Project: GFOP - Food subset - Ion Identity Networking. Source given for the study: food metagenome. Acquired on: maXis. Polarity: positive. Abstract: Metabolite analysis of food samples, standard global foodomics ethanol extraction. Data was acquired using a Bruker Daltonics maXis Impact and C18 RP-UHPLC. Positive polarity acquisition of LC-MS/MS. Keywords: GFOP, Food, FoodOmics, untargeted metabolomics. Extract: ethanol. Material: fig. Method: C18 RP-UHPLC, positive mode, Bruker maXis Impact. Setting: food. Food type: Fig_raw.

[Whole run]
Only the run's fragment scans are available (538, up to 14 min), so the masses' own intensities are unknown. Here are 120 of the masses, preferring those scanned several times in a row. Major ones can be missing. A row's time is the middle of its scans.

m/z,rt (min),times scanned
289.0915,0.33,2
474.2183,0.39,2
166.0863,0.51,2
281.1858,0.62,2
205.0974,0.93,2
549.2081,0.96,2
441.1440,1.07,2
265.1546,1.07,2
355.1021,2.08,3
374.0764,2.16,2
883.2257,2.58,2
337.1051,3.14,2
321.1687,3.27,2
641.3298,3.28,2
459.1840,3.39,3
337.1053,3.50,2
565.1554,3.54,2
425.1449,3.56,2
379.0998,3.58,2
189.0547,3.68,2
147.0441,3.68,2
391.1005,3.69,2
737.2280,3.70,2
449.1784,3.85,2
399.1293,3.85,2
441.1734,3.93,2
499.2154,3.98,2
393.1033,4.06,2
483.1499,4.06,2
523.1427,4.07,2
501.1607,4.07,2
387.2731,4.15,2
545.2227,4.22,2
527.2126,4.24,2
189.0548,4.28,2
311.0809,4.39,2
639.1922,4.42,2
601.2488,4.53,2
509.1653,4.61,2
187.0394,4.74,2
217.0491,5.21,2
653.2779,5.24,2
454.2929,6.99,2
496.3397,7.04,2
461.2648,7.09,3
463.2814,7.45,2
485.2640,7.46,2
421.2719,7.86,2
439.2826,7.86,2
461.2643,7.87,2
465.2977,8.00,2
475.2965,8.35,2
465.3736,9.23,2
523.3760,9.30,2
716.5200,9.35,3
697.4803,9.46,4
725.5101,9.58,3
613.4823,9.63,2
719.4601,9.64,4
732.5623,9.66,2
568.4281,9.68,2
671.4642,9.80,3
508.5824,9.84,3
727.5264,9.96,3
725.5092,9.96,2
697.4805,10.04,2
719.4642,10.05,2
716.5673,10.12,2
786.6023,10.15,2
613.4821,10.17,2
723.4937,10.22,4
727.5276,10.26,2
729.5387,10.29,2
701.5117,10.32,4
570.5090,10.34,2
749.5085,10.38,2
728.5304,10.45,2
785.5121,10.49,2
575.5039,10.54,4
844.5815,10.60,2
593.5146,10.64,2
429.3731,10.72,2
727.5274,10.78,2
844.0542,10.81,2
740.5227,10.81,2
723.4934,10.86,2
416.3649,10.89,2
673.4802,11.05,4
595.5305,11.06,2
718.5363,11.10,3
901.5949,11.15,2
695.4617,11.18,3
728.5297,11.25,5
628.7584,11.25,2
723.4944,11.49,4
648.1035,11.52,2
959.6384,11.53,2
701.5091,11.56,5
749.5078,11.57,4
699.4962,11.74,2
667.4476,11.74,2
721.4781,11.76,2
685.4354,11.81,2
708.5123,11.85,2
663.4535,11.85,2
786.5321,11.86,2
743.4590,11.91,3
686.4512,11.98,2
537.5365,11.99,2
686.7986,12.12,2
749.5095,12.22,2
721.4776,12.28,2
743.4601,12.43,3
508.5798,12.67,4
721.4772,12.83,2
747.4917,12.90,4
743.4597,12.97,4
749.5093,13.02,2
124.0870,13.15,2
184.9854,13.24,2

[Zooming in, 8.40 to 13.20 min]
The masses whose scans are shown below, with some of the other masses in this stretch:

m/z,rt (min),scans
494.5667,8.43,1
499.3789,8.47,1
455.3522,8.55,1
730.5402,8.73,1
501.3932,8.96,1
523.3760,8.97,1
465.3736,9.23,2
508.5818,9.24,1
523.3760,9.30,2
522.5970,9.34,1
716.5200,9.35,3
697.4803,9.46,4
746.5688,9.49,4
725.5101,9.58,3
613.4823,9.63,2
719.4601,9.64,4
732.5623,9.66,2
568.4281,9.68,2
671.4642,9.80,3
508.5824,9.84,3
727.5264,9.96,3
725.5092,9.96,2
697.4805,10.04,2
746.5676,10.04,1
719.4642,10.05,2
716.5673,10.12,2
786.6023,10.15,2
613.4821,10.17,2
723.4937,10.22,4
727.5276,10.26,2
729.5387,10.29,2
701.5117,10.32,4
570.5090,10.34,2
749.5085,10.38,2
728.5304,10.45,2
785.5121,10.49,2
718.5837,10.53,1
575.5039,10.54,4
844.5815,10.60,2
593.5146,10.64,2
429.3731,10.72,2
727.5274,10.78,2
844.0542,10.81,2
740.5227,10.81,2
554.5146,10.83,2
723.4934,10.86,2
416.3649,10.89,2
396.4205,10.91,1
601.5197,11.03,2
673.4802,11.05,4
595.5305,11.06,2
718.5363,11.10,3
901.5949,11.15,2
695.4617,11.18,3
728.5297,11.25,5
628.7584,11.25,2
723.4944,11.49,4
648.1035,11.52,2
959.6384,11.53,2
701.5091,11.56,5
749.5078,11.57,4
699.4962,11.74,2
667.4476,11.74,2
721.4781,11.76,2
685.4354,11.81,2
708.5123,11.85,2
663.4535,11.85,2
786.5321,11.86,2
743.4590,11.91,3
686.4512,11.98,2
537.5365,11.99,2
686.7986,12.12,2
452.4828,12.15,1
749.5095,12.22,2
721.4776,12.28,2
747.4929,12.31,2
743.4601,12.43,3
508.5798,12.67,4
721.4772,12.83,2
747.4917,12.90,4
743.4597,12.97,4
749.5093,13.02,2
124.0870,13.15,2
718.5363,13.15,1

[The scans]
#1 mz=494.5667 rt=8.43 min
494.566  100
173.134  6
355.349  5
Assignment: The ion is C34H72N+. This scan alone may not settle the call.

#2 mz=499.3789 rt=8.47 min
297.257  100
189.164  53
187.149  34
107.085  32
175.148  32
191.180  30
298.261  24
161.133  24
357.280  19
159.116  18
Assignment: The ion is C32H51O4+.
Assigned peaks: 107.085 C8H11+; 159.116 C12H15+; 161.133 C12H17+; 175.148 C13H19+; 187.149 C14H19+; 189.164 C14H21+; 191.180 C14H23+; 297.257 C22H33+; 357.280 C24H37O2+

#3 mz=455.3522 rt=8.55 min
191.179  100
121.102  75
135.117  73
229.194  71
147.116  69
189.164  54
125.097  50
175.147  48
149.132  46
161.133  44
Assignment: Ion C30H47O3+, likely [M+H]+ of C30H46O3; structure open.
Ranked candidates for C30H46O3 [M+H]+: 7% 3-Hydroxy-11-ursen-28,13-olide, CC1CCC23CCC4(C)C5(C)CCC6C(C)(C)C(O)CCC6(C)C5C=CC4(OC2=O)C3C1C; 5% Abruslactone A, CC12CC(OC1=O)C1(C)CCC3(C)C(=CCC4C5(C)CCC(O)C(C)(C)C5CCC43C)C1C2; 88% other
Assigned peaks: 121.102 C9H13+; 125.097 C8H13O+; 135.117 C10H15+; 147.116 C11H15+; 149.132 C11H17+; 161.133 C12H17+; 189.164 C14H21+; 191.179 C14H23+

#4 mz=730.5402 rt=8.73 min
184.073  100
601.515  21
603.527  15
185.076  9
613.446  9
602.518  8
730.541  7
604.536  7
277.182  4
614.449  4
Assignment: phosphatidylcholine; PC 32:2; C40H76NO8P; [M+H]+. Sum composition; the individual chains are not resolved.
Assigned peaks: 184.073 C5H15NO4P+; 730.541 C40H77NO8P+ precursor

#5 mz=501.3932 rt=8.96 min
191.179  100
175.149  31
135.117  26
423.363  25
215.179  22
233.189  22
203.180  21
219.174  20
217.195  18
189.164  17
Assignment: The ion is C32H53O4+. Likely class: Prenol lipids.
Assigned peaks: 135.117 C10H15+; 175.149 C13H19+; 189.164 C14H21+; 191.179 C14H23+; 215.179 C16H23+; 217.195 C16H25+; 219.174 C15H23O+; 233.189 C16H25O+; 423.363 C30H47O+ loss of C2H6O3

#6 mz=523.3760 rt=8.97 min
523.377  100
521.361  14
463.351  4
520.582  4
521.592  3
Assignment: Ion C32H52NaO4+, likely [M+Na]+ of C32H52O4; structure open.

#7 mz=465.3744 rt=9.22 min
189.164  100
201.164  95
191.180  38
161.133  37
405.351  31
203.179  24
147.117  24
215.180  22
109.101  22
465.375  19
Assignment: The ion is C32H49O2+. Likely class: Prenol lipids.
Assigned peaks: 109.101 C8H13+; 147.117 C11H15+; 161.133 C12H17+; 189.164 C14H21+; 191.180 C14H23+; 201.164 C15H21+; 203.179 C15H23+; 215.180 C16H23+; 405.351 C30H45+ loss of C2H4O2; 465.375 C32H49O2+ precursor

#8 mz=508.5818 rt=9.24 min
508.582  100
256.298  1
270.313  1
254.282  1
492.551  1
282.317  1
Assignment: Ion C35H74N+, likely [M]+ of C35H74N; structure open.

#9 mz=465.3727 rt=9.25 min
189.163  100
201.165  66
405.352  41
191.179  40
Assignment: The ion is C32H49O2+.

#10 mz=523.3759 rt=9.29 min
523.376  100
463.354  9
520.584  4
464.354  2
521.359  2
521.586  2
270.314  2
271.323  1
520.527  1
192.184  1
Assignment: Best ion formula, uncertain: C32H52NaO4+.

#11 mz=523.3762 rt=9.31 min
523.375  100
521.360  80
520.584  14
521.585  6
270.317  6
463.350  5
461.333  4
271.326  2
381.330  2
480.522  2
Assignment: Ion C32H52NaO4+, likely [M+Na]+ of C32H52O4; structure open.

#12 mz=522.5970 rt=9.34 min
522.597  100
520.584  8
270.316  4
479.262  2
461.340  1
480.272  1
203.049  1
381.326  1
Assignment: The ion is C36H76N+.

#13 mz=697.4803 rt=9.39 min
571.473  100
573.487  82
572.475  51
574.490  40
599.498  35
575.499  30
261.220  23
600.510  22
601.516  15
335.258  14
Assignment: Tentatively CCC=CCC=CCC=CCCCCCCCC(=O)OC(COC(=O)CCCCCCCC=CCCCCCC)COP(=O)(O)OCC or a related isomer (C39H69O8P, [M+H]+). Likely class: Glycerophospholipids.
Ranked candidates for C39H69O8P [M+H]+: 28% CCC=CCC=CCC=CCCCCCCCC(=O)OC(COC(=O)CCCCCCCC=CCCCCCC)COP(=O)(O)OCC; 6% CCC=CCC=CCC=CCCCCCCCCCC(=O)OC(COC(=O)CCCCCCCC=CCCCC)COP(=O)(O)OCC; 4% CCC=CCC=CCC=CCCCCCCCC(=O)OCC(COP(=O)(O)OCC)OC(=O)CCCCCCCC=CCCCCCC (in silico); 62% other
Assigned peaks: 335.258 C21H35O3+; 571.473 C37H63O4+; 573.487 C37H65O4+; 600.510 C39H68O4+•

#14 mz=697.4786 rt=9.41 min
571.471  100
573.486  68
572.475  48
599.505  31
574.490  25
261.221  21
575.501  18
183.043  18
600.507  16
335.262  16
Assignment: Tentatively CCC=CCC=CCC=CCCCCCCCC(=O)OC(COC(=O)CCCCCCCC=CCCCCCC)COP(=O)(O)OCC or a related isomer (C39H69O8P, [M+H]+). Likely class: Glycerophospholipids.
Ranked candidates for C39H69O8P [M+H]+: 28% CCC=CCC=CCC=CCCCCCCCC(=O)OC(COC(=O)CCCCCCCC=CCCCCCC)COP(=O)(O)OCC; 6% CCC=CCC=CCC=CCCCCCCCCCC(=O)OC(COC(=O)CCCCCCCC=CCCCC)COP(=O)(O)OCC; 4% CCC=CCC=CCC=CCCCCCCCC(=O)OCC(COP(=O)(O)OCC)OC(=O)CCCCCCCC=CCCCCCC (in silico); 62% other
Assigned peaks: 261.221 C18H29O+; 571.471 C37H63O4+; 573.486 C37H65O4+; 575.501 C37H67O4+; 599.505 C39H67O4+ loss of H3PO4

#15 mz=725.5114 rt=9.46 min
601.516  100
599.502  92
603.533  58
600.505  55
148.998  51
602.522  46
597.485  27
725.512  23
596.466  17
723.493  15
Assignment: Best ion formula, uncertain: C41H74O8P+. Another ion of the same compound would help confirm this.
Assigned peaks: 599.502 C39H67O4+; 603.533 C39H71O4+; 725.512 C41H74O8P+ precursor

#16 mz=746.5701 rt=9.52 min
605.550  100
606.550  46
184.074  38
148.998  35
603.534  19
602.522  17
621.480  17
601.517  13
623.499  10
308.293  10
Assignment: The ion is C41H81NO8P+. Likely class: Glycerophospholipids.
Assigned peaks: 184.074 C5H15NO4P+; 601.517 C39H69O4+; 603.534 C39H71O4+; 605.550 C39H73O4+; 623.499 C34H72O7P+

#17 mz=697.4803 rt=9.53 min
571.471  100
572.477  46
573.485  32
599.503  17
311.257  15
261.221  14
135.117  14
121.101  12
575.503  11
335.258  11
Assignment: Tentatively CCC=CCC=CCC=CCCCCCCCC(=O)OC(COC(=O)CCCCCCCC=CCCCCCC)COP(=O)(O)OCC or a related isomer (C39H69O8P, [M+H]+). Likely class: Glycerophospholipids.
Ranked candidates for C39H69O8P [M+H]+: 28% CCC=CCC=CCC=CCCCCCCCC(=O)OC(COC(=O)CCCCCCCC=CCCCCCC)COP(=O)(O)OCC; 6% CCC=CCC=CCC=CCCCCCCCCCC(=O)OC(COC(=O)CCCCCCCC=CCCCC)COP(=O)(O)OCC; 4% CCC=CCC=CCC=CCCCCCCCC(=O)OCC(COP(=O)(O)OCC)OC(=O)CCCCCCCC=CCCCCCC (in silico); 62% other
Assigned peaks: 121.101 C9H13+; 135.117 C10H15+; 261.221 C18H29O+; 311.257 C19H35O3+; 335.258 C21H35O3+; 571.471 C37H63O4+; 575.503 C37H67O4+; 599.503 C39H67O4+ loss of H3PO4

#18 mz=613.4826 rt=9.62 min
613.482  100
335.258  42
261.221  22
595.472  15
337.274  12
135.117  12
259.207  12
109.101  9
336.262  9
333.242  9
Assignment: Ion C39H65O5+, likely [M+H]+ of C39H64O5; structure open. Likely class: Glycerolipids.
Assigned peaks: 109.101 C8H13+; 135.117 C10H15+; 259.207 C18H27O+; 261.221 C18H29O+; 333.242 C21H33O3+; 335.258 C21H35O3+; 337.274 C21H37O3+; 595.472 C39H63O4+ loss of H2O; 613.482 C39H65O5+ precursor

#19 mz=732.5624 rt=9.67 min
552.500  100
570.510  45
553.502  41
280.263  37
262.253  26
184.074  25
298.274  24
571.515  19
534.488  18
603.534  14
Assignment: Ion C40H78NO10+, likely [M+H]+ of C40H77NO10; structure open. Likely class: Sphingolipids.
Assigned peaks: 262.253 C18H32N+; 280.263 C18H34NO+; 298.274 C18H36NO2+; 534.488 C34H64NO3+; 552.500 C34H66NO4+; 570.510 C34H68NO5+; 603.534 C39H71O4+

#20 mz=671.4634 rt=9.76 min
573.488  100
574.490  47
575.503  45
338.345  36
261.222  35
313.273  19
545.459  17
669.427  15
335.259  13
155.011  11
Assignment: Ion C37H68O8P+, likely [M+H]+ of C37H67O8P; structure open. Likely class: Glycerophospholipids.
Assigned peaks: 155.011 C3H8O5P+; 261.222 C18H29O+; 313.273 C19H37O3+; 335.259 C21H35O3+; 573.488 C37H65O4+ loss of H3PO4; 575.503 C37H67O4+ loss of HO4P

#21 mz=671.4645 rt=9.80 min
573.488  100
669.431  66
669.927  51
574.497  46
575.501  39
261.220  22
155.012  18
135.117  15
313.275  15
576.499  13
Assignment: Ion C37H68O8P+, likely [M+H]+ of C37H67O8P; structure open. Likely class: Glycerophospholipids.
Assigned peaks: 135.117 C10H15+; 313.275 C19H37O3+; 573.488 C37H65O4+ loss of H3PO4; 574.497 C37H66O4+•; 575.501 C37H67O4+ loss of HO4P

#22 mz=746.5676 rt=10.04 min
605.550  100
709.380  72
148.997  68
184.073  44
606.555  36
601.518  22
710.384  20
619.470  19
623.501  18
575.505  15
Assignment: The ion is C41H81NO8P+. Likely class: Glycerophospholipids.
Assigned peaks: 184.073 C5H15NO4P+; 575.505 C37H67O4+; 601.518 C39H69O4+; 605.550 C39H73O4+; 619.470 C34H68O7P+; 623.501 C34H72O7P+

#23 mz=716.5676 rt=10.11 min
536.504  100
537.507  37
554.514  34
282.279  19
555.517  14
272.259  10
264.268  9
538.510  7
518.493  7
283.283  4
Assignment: Ion C40H78NO9+, likely [M+H]+ of C40H77NO9; structure open. Likely class: Sphingolipids.
Assigned peaks: 264.268 C18H34N+; 272.259 C16H34NO2+; 282.279 C18H36NO+; 518.493 C34H64NO2+; 536.504 C34H66NO3+; 554.514 C34H68NO4+

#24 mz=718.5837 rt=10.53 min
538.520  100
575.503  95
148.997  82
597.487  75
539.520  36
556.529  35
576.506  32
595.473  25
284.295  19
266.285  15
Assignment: Ion C40H80NO9+, likely [M+H]+ of C40H79NO9; structure open. Likely class: Sphingolipids.
Assigned peaks: 266.285 C18H36N+; 284.295 C18H38NO+; 538.520 C34H68NO3+; 539.520 C38H67O+; 556.529 C34H70NO4+; 575.503 C37H67O4+

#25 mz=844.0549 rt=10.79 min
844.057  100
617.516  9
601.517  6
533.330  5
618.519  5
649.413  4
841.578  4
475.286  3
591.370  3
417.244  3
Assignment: Unknown.

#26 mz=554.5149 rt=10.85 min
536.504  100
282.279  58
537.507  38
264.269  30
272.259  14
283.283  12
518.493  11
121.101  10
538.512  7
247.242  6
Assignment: Ion C34H68NO4+, likely [M+H]+ of C34H67NO4; structure open. Likely class: Sphingolipids.
Assigned peaks: 121.101 C9H13+; 247.242 C18H31+; 264.269 C18H34N+; 272.259 C16H34NO2+; 282.279 C18H36NO+; 518.493 C34H64NO2+ loss of 2 H2O; 536.504 C34H66NO3+ loss of H2O

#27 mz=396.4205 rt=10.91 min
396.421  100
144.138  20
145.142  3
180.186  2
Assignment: The ion is C26H54NO+.
Ranked candidates for C26H53NO [M+H]+: 30% N-octadecyloctanamide, CCCCCCCCCCCCCCCCCCNC(=O)CCCCCCC; 10% 2,3-dimethyl-N-octadecylhexanamide, CCCCCCCCCCCCCCCCCCNC(=O)C(C)C(C)CCC; 60% other
Assigned peaks: 144.138 C8H18NO+; 396.421 C26H54NO+ precursor

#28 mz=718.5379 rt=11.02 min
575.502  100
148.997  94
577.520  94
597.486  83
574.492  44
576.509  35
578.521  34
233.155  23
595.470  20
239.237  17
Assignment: PE 34:1, C39H76NO8P, [M+H]+; phosphatidylethanolamine by its class-specific fragments. Only the total of carbons and double bonds is known.
Assigned peaks: 239.237 C16H31O+; 575.502 C37H67O4+; 576.509 C37H68O4+•; 577.520 C37H69O4+; 595.470 C32H68O7P+; 597.486 C32H70O7P+

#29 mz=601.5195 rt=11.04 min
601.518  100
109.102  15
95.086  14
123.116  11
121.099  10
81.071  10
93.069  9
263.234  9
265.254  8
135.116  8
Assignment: Best ion formula, uncertain: C39H69O4+.
Assigned peaks: 81.071 C6H9+; 95.086 C7H11+; 109.102 C8H13+; 123.116 C9H15+; 135.116 C10H15+; 265.254 C18H33O+; 601.518 C39H69O4+ precursor

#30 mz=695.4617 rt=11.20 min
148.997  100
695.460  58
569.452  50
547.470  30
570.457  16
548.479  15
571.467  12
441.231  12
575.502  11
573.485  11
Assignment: [M+Na]+ of C37H69O8P: CCCCCCC=CCCCCCCCC(=O)OCC(COP(=O)(O)OCC)OC(=O)CCCCCCCC=CCCCCCC, or an isomer much like it. Likely class: Glycerophospholipids.
Ranked candidates for C37H69O8P [M+Na]+: 25% CCCCCCC=CCCCCCCCC(=O)OCC(COP(=O)(O)OCC)OC(=O)CCCCCCCC=CCCCCCC; 8% CCCCC=CCCCCCCCC(=O)OCC(COP(=O)(O)OCC)OC(=O)CCCCCCCC=CCCCCCCCC; 7% CCCCCC=CCCCCCCCC(=O)OCC(COP(=O)(O)OCC)OC(=O)CCCCCCCC=CCCCCCCC; 5% CCCCCCC=CCC=CCCCCCCCC(=O)OC(COC(=O)CCCCCCCCCCCC)COP(=O)(O)OCC; 55% other
Assigned peaks: 148.997 C2H7NaO4P+; 573.485 C35H66NaO4+; 575.502 C35H68NaO4+; 695.460 C37H69NaO8P+ precursor

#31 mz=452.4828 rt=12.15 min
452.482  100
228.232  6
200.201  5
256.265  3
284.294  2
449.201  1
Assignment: Tentatively N-hexadecyltetradecanamide, CCCCCCCCCCCCCCCCNC(=O)CCCCCCCCCCCCC or a related isomer (C30H61NO, [M+H]+). Likely class: Fatty Acyls.
Ranked candidates for C30H61NO [M+H]+: 36% N-hexadecyltetradecanamide, CCCCCCCCCCCCCCCCNC(=O)CCCCCCCCCCCCC; 33% N-octadecyldodecanamide, CCCCCCCCCCCCCCCCCCNC(=O)CCCCCCCCCCC; 11% N-tetradecylhexadecanamide, CCCCCCCCCCCCCCCC(=O)NCCCCCCCCCCCCCC; 20% other
Assigned peaks: 200.201 C12H26NO+; 228.232 C14H30NO+; 256.265 C16H34NO+; 284.294 C18H38NO+; 452.482 C30H62NO+ precursor

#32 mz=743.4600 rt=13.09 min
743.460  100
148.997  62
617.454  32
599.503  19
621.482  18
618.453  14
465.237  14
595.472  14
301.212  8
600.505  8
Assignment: Ion C41H69NaO8P+, likely [M+Na]+ of C41H69O8P; structure open. Likely class: Glycerophospholipids.
Ranked candidates for C41H69O8P [M+Na]+: 52% CCC=CCC=CCC=CCCCCCCCC(=O)OCC(COP(=O)(O)OCC)OC(=O)CCCCCCCC=CCC=CCC=CCC; 11% CCC=CCC=CCC=CCCCCCCCCCC(=O)OC(COC(=O)CCCCCC=CCC=CCC=CCC)COP(=O)(O)OCC; 37% other
Assigned peaks: 148.997 C2H7NaO4P+; 465.237 C23H39NaO6P+; 743.460 C41H69NaO8P+ precursor

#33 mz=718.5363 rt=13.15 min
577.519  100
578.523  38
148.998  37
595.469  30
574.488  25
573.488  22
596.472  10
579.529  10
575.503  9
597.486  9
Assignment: Lipid: PE 34:1 (C39H76NO8P, [M+H]+). Only the total of carbons and double bonds is known.
Assigned peaks: 573.488 C37H65O4+; 575.503 C37H67O4+; 577.519 C37H69O4+; 595.469 C32H68O7P+; 597.486 C32H70O7P+

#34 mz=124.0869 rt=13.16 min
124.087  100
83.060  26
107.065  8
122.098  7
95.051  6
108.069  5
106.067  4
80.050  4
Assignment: The ion is C6H10N3+. Likely class: Diazines.
Assigned peaks: 80.050 C5H6N+ loss of CH4N2; 83.060 C4H7N2+ loss of C2H3N; 124.087 C6H10N3+ precursor

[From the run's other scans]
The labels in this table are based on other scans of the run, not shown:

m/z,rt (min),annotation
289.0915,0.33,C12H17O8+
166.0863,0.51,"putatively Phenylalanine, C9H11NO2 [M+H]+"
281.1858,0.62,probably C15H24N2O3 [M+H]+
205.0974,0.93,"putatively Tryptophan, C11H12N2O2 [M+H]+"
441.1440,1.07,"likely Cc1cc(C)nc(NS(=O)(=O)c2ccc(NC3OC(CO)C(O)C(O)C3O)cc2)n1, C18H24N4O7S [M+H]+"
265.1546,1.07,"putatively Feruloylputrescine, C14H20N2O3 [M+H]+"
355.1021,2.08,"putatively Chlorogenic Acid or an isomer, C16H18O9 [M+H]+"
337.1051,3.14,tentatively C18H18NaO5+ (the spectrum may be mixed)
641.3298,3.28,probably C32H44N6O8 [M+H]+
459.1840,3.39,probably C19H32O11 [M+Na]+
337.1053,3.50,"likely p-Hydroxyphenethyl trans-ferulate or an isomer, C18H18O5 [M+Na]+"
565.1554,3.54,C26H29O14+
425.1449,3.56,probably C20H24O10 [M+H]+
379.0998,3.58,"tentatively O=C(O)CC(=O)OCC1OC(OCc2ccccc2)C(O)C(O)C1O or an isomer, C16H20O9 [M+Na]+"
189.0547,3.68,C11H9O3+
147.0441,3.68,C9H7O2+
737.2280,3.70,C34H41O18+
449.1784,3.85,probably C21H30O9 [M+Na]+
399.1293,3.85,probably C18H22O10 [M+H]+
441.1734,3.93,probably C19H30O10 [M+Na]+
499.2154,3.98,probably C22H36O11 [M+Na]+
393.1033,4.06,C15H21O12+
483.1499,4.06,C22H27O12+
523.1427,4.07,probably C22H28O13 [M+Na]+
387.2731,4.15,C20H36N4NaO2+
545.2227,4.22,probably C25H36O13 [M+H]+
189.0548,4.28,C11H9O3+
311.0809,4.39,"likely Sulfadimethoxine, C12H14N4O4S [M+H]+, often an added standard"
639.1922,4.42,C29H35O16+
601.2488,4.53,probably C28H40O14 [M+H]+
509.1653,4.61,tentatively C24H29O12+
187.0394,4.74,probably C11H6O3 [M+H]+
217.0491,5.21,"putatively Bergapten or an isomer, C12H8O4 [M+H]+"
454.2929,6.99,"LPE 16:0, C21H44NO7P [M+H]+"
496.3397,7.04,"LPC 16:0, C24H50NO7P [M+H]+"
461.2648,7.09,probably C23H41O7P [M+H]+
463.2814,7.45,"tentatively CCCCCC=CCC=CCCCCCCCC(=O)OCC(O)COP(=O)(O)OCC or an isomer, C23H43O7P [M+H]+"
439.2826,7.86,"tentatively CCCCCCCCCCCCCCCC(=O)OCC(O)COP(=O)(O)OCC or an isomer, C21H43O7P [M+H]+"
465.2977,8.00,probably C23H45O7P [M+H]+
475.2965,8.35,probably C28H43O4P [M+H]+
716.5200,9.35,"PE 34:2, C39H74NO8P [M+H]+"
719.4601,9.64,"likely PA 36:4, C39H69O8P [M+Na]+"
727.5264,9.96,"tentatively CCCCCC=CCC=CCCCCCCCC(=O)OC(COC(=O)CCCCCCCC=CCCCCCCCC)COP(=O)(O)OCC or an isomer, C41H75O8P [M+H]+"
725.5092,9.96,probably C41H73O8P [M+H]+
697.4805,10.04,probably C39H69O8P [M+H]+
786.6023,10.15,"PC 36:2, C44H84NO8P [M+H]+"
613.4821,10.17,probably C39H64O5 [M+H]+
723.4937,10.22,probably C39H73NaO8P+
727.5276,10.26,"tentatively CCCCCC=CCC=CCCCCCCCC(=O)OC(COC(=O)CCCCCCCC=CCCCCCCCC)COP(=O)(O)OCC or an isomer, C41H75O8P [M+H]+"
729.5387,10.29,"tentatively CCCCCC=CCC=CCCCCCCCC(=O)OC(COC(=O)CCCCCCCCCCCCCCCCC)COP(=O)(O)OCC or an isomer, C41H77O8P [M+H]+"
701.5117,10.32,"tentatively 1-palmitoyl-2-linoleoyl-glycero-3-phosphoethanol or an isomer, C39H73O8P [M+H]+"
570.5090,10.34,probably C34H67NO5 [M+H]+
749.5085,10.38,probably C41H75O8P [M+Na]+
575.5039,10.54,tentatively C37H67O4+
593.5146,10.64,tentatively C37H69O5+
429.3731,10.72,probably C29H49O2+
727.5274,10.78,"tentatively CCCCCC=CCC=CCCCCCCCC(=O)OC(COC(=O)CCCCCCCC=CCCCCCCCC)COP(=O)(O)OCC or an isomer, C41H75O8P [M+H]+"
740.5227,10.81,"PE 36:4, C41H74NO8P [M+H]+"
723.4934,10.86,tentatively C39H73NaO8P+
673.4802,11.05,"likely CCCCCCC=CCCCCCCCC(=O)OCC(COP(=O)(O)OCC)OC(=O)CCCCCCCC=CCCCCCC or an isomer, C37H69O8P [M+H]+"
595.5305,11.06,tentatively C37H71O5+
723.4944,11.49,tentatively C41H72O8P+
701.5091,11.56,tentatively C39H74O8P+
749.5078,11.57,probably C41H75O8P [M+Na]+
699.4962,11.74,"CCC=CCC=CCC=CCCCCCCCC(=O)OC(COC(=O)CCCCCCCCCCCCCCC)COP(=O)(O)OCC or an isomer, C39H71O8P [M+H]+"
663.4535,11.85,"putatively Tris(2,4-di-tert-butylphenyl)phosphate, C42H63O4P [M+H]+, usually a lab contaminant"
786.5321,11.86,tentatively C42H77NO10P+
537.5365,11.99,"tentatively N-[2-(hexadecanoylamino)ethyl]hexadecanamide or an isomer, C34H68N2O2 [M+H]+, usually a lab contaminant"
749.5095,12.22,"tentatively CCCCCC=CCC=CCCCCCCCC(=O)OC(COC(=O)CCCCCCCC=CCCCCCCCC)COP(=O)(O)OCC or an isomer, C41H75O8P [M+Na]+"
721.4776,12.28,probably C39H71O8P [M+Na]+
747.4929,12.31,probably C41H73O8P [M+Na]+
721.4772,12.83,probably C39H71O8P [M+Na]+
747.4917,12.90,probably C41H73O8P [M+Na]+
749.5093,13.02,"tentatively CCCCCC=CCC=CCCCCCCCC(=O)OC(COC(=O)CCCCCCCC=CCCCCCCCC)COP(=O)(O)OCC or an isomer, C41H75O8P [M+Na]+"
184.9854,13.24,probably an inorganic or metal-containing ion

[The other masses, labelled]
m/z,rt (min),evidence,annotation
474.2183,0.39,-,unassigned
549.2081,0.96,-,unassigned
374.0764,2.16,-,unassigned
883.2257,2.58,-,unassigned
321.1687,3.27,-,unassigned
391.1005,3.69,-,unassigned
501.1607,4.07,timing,probably [M+H]+ of the molecule that gives 523.1427 (C22H28O13)
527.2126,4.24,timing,probably [M+H-H2O]+ of the molecule that gives 545.2227 (C25H36O13)
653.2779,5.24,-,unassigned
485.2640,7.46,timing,probably [M+Na]+ of the molecule that gives 463.2814 (tentatively CCCCCC=CCC=CCCCCCCCC(=O)OCC(O)COP(=O)(O)OCC or an isomer)
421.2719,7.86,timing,probably [M+H-H2O]+ of the molecule that gives 439.2826 (tentatively CCCCCCCCCCCCCCCC(=O)OCC(O)COP(=O)(O)OCC or an isomer)
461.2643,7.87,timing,probably [M+Na]+ of the molecule that gives 439.2826 (tentatively CCCCCCCCCCCCCCCC(=O)OCC(O)COP(=O)(O)OCC or an isomer)
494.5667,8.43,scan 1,probably C34H72N+
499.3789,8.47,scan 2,C32H51O4+
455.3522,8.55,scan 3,probably C30H46O3 [M+H]+
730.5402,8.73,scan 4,"PC 32:2, C40H76NO8P [M+H]+"
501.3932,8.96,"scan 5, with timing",probably [M+H]+ of the molecule that gives 523.3760 (C32H52O4)
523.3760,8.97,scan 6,probably C32H52O4 [M+Na]+
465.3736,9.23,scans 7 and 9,C32H49O2+
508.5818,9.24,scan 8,probably C35H74N [M]+
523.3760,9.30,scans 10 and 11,probably C32H52O4 [M+Na]+
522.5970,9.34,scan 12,probably C36H76N+
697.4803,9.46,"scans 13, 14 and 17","tentatively CCC=CCC=CCC=CCCCCCCCC(=O)OC(COC(=O)CCCCCCCC=CCCCCCC)COP(=O)(O)OCC or an isomer, C39H69O8P [M+H]+"
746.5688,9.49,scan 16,C41H81NO8P+
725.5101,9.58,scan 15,tentatively C41H74O8P+
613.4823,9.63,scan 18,probably C39H64O5 [M+H]+
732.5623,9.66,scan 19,probably C40H77NO10 [M+H]+
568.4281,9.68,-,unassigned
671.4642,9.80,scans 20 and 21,probably C37H67O8P [M+H]+
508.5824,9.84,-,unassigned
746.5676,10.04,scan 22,C41H81NO8P+
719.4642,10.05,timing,probably [M+Na]+ of the molecule that gives 697.4805 (C39H69O8P)
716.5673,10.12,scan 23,probably C40H77NO9 [M+H]+
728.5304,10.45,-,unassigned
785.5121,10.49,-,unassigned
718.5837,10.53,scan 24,probably C40H79NO9 [M+H]+
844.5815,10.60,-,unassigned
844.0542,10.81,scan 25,unassigned
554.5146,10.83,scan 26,probably C34H67NO4 [M+H]+
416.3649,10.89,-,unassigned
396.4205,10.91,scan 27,C26H54NO+
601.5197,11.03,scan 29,tentatively C39H69O4+
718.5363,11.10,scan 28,"PE 34:1, C39H76NO8P [M+H]+"
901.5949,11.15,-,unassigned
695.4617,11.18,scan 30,"CCCCCCC=CCCCCCCCC(=O)OCC(COP(=O)(O)OCC)OC(=O)CCCCCCCC=CCCCCCC or an isomer, C37H69O8P [M+Na]+"
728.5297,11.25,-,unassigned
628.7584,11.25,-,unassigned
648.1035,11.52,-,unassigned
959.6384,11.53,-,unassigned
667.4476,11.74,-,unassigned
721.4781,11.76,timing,probably [M+Na]+ of the molecule that gives 699.4962 (C39H71O8P)
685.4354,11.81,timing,"probably [M+Na]+ of the molecule that gives 663.4535 (putatively Tris(2,4-di-tert-butylphenyl)phosphate), usually a lab contaminant"
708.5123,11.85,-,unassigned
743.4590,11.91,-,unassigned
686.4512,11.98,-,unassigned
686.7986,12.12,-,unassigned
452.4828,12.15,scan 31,"tentatively N-hexadecyltetradecanamide or an isomer, C30H61NO [M+H]+"
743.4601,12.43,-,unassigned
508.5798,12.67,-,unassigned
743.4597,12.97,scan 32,probably C41H69O8P [M+Na]+
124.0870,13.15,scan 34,C6H10N3+
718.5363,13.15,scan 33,"PE 34:1, C39H76NO8P [M+H]+"

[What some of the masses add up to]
- At 4.07 min, 2 masses probably come from one molecule, C22H28O13: 523.1427 [M+Na]+ and 501.1607 [M+H]+.
- At 4.22 min, 2 masses probably come from one molecule, C25H36O13: 545.2227 [M+H]+ and 527.2126 [M+H-H2O]+.
- At 7.45 min, 2 masses probably come from one molecule, tentatively CCCCCC=CCC=CCCCCCCCC(=O)OCC(O)COP(=O)(O)OCC or an isomer (C23H43O7P): 463.2814 [M+H]+ and 485.2640 [M+Na]+.
- At 7.86 min, 3 masses probably come from one molecule, tentatively CCCCCCCCCCCCCCCC(=O)OCC(O)COP(=O)(O)OCC or an isomer (C21H43O7P): 439.2826 [M+H]+, 461.2643 [M+Na]+ and 421.2719 [M+H-H2O]+.
- At 8.97 min, 2 masses probably come from one molecule, C32H52O4: 523.3760 [M+Na]+ and 501.3932 [M+H]+.
- At 10.04 min, 2 masses probably come from one molecule, C39H69O8P: 697.4805 [M+H]+ and 719.4642 [M+Na]+.
- At 11.74 min, 2 masses probably come from one molecule, CCC=CCC=CCC=CCCCCCCCC(=O)OC(COC(=O)CCCCCCCCCCCCCCC)COP(=O)(O)OCC or an isomer (C39H71O8P): 699.4962 [M+H]+ and 721.4781 [M+Na]+.
- At 11.85 min, 2 masses probably come from one molecule, putatively Tris(2,4-di-tert-butylphenyl)phosphate (C42H63O4P), usually a lab contaminant: 663.4535 [M+H]+ and 685.4354 [M+Na]+.